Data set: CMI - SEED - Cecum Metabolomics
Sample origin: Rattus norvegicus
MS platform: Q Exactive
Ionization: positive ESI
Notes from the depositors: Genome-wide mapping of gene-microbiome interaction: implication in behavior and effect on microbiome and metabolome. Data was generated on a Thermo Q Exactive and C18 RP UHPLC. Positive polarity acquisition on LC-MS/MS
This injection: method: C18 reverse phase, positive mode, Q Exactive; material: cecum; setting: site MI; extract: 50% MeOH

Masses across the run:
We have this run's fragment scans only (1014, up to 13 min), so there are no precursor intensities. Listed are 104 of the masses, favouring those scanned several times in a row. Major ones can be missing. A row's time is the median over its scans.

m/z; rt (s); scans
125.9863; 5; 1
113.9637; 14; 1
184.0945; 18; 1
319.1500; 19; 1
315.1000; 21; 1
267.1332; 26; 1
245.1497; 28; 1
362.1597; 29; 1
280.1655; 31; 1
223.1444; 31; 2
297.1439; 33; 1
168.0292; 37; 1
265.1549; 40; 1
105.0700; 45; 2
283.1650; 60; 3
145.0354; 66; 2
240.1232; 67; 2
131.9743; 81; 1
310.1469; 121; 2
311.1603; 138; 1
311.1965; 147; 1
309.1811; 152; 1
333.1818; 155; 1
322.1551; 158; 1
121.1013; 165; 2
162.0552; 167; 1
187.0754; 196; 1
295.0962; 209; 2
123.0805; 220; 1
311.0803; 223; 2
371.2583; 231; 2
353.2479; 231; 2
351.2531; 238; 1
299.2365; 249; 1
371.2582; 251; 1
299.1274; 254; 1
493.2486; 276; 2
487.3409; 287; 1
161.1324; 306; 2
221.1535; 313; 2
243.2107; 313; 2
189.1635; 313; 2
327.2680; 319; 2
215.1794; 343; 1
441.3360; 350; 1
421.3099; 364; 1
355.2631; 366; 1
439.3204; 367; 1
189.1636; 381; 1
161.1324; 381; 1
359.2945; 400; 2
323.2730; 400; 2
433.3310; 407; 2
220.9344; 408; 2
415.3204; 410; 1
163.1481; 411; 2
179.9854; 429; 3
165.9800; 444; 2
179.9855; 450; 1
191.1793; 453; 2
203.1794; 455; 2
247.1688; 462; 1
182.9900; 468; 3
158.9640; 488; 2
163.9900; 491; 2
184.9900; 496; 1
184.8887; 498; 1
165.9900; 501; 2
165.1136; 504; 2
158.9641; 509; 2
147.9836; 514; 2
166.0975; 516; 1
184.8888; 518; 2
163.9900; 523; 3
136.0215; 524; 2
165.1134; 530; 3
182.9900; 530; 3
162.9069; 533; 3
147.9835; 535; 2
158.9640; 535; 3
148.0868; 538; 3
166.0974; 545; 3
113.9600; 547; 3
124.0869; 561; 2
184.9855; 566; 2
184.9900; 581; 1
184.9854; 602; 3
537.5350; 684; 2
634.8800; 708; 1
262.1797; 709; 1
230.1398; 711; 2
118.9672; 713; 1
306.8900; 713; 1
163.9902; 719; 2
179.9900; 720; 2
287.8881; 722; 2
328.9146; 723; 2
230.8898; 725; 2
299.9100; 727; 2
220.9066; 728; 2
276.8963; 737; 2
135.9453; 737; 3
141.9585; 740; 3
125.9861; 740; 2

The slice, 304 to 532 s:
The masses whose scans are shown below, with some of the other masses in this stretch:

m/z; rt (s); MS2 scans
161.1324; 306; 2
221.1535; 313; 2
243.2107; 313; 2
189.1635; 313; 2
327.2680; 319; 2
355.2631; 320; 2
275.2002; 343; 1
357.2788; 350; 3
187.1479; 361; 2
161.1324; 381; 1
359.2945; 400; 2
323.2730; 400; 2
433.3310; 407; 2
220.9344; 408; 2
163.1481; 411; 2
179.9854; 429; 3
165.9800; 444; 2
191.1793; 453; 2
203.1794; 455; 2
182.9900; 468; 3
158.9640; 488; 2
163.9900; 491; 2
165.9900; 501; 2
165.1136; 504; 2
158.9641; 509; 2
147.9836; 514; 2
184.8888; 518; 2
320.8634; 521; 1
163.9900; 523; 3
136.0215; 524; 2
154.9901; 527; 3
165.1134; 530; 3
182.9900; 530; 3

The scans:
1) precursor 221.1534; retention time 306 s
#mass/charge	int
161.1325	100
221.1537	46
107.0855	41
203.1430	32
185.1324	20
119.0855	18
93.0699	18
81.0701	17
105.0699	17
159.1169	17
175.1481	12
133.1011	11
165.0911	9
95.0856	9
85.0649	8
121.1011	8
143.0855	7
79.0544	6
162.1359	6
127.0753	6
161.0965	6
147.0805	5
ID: Composition C14H21O2+; not identified further.
Peak assignments: 221.1537 C14H21O2+ precursor; 203.1430 C14H19O+; 185.1324 C14H17+; 175.1481 C13H19+; 165.0911 C10H13O2+; 161.1325 C12H17+; 161.0965 C11H13O+; 159.1169 C12H15+; 147.0805 C10H11O+; 143.0855 C11H11+; 133.1011 C10H13+; 127.0753 C7H11O2+; 121.1011 C9H13+; 119.0855 C9H11+; 107.0855 C8H11+; 105.0699 C8H9+; 95.0856 C7H11+; 93.0699 C7H9+; 85.0649 C5H9O+; 81.0701 C6H9+; 79.0544 C6H7+

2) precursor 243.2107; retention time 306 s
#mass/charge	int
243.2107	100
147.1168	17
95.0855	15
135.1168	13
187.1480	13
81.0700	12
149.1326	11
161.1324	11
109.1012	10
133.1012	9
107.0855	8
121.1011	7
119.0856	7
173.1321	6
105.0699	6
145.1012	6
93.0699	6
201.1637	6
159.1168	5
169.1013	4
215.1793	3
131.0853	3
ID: Composition C18H27+; not identified further.
Peak assignments: 243.2107 C18H27+ precursor; 215.1793 C16H23+; 201.1637 C15H21+; 187.1480 C14H19+; 173.1321 C13H17+; 161.1324 C12H17+; 159.1168 C12H15+; 149.1326 C11H17+; 147.1168 C11H15+; 145.1012 C11H13+; 135.1168 C10H15+; 133.1012 C10H13+; 131.0853 C10H11+; 121.1011 C9H13+; 119.0856 C9H11+; 109.1012 C8H13+; 107.0855 C8H11+; 105.0699 C8H9+; 95.0855 C7H11+; 93.0699 C7H9+; 81.0700 C6H9+

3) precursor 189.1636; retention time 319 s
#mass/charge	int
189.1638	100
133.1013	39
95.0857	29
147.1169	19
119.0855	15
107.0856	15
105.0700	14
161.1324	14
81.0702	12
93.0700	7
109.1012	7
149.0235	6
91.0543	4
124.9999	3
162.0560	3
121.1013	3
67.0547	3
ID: Composition C14H21+; not identified further.
Peak assignments: 189.1638 C14H21+ precursor; 161.1324 C12H17+; 147.1169 C11H15+; 133.1013 C10H13+; 121.1013 C9H13+; 119.0855 C9H11+; 109.1012 C8H13+; 107.0856 C8H11+; 105.0700 C8H9+; 95.0857 C7H11+; 93.0700 C7H9+; 91.0543 C7H7+; 81.0702 C6H9+; 67.0547 C5H7+

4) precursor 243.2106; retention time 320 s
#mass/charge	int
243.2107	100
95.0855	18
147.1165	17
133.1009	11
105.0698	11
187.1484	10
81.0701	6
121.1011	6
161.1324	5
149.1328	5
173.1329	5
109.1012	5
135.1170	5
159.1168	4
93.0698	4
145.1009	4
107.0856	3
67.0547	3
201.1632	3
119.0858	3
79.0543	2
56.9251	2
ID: Composition C18H27+; not identified further.
Peak assignments: 243.2107 C18H27+ precursor; 201.1632 C15H21+; 187.1484 C14H19+; 173.1329 C13H17+; 161.1324 C12H17+; 159.1168 C12H15+; 149.1328 C11H17+; 147.1165 C11H15+; 145.1009 C11H13+; 135.1170 C10H15+; 133.1009 C10H13+; 121.1011 C9H13+; 119.0858 C9H11+; 109.1012 C8H13+; 107.0856 C8H11+; 105.0698 C8H9+; 95.0855 C7H11+; 93.0698 C7H9+; 81.0701 C6H9+; 79.0543 C6H7+; 67.0547 C5H7+

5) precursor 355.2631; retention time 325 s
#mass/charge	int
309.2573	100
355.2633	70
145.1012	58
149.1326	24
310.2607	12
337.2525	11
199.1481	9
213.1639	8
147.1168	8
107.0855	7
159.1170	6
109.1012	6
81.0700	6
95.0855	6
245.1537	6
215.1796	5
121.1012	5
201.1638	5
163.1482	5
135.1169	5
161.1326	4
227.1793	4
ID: Composition C24H35O2+; not identified further. Likely class: Steroids and steroid derivatives.
Peak assignments: 355.2633 C24H35O2+ precursor; 337.2525 C24H33O+; 309.2573 C23H33+; 245.1537 C16H21O2+; 227.1793 C17H23+; 215.1796 C16H23+; 213.1639 C16H21+; 201.1638 C15H21+; 199.1481 C15H19+; 163.1482 C12H19+; 161.1326 C12H17+; 159.1170 C12H15+; 149.1326 C11H17+; 147.1168 C11H15+; 145.1012 C11H13+; 135.1169 C10H15+; 121.1012 C9H13+; 109.1012 C8H13+; 107.0855 C8H11+; 95.0855 C7H11+; 81.0700 C6H9+

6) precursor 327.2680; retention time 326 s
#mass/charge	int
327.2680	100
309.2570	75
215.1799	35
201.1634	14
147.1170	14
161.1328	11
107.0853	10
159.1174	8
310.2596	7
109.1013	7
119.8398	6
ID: Composition C23H35O+; not identified further. Likely class: Steroids and steroid derivatives.
Peak assignments: 327.2680 C23H35O+ precursor; 309.2570 C23H33+; 215.1799 C16H23+; 201.1634 C15H21+; 161.1328 C12H17+; 159.1174 C12H15+; 147.1170 C11H15+; 109.1013 C8H13+; 107.0853 C8H11+

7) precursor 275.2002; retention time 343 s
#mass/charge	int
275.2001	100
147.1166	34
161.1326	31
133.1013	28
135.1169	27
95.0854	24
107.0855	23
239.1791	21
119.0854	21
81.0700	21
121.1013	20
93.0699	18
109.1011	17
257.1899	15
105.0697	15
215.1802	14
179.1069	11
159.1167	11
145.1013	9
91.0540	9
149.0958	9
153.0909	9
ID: Composition C18H27O2+; not identified further.
Peak assignments: 275.2001 C18H27O2+ precursor; 257.1899 C18H25O+; 239.1791 C18H23+; 215.1802 C16H23+; 179.1069 C11H15O2+; 161.1326 C12H17+; 159.1167 C12H15+; 153.0909 C9H13O2+; 149.0958 C10H13O+; 147.1166 C11H15+; 145.1013 C11H13+; 135.1169 C10H15+; 133.1013 C10H13+; 121.1013 C9H13+; 119.0854 C9H11+; 109.1011 C8H13+; 107.0855 C8H11+; 105.0697 C8H9+; 95.0854 C7H11+; 93.0699 C7H9+; 91.0540 C7H7+; 81.0700 C6H9+

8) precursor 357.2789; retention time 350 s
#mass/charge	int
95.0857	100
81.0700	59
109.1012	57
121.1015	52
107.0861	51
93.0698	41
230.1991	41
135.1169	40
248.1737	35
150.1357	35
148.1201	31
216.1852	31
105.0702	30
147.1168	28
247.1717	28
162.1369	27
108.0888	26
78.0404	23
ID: Composition C24H37O2+; not identified further.
Peak assignments: 147.1168 C11H15+; 135.1169 C10H15+; 121.1015 C9H13+; 109.1012 C8H13+; 107.0861 C8H11+; 105.0702 C8H9+; 95.0857 C7H11+; 93.0698 C7H9+; 81.0700 C6H9+

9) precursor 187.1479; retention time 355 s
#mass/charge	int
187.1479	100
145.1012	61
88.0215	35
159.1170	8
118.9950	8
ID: Composition C14H19+; not identified further.
Peak assignments: 187.1479 C14H19+ precursor; 159.1170 C12H15+; 145.1012 C11H13+

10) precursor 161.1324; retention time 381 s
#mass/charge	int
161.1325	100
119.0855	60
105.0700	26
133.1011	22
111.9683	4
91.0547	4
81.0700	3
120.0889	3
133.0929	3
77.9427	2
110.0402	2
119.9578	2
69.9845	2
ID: Composition C12H17+; not identified further.
Peak assignments: 161.1325 C12H17+ precursor; 133.1011 C10H13+; 119.0855 C9H11+; 105.0700 C8H9+; 91.0547 C7H7+; 81.0700 C6H9+

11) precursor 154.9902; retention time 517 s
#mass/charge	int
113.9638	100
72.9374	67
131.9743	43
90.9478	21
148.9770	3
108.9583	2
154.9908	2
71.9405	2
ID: Reads as inorganic or metal-containing ion.

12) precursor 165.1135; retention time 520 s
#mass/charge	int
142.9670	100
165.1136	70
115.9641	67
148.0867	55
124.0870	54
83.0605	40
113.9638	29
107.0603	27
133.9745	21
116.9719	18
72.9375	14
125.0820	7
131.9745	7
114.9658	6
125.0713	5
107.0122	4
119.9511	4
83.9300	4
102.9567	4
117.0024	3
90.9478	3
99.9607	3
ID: Ion formula probably C8H13N4+.

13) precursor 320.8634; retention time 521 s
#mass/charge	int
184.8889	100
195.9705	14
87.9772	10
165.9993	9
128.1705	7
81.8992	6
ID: Reads as inorganic or metal-containing ion. A better scan would help confirm this.

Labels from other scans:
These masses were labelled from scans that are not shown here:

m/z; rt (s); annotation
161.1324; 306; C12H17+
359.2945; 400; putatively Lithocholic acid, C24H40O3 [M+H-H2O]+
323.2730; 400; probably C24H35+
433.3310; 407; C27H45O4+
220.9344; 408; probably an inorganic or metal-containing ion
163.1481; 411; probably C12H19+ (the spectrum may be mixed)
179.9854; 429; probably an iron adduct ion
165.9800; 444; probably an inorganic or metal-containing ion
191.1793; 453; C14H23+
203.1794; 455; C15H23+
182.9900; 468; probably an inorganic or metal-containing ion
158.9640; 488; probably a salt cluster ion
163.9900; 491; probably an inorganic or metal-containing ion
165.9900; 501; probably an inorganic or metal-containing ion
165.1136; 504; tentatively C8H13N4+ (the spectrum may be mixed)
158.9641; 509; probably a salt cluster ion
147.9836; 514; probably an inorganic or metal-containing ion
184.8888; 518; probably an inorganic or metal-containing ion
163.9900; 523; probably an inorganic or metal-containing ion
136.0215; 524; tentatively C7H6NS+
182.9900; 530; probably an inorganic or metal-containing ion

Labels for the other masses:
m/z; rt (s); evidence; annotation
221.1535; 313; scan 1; C14H21O2+
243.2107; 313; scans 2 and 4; C18H27+
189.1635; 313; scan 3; C14H21+
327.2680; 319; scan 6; C23H35O+
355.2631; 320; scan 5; C24H35O2+
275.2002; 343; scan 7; C18H27O2+
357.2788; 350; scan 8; C24H37O2+
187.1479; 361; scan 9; C14H19+
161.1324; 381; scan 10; C12H17+
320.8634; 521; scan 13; probably an inorganic or metal-containing ion
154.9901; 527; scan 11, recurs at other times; probably an inorganic or metal-containing ion (perhaps background, or a peak's tail)
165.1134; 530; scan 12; tentatively C8H13N4+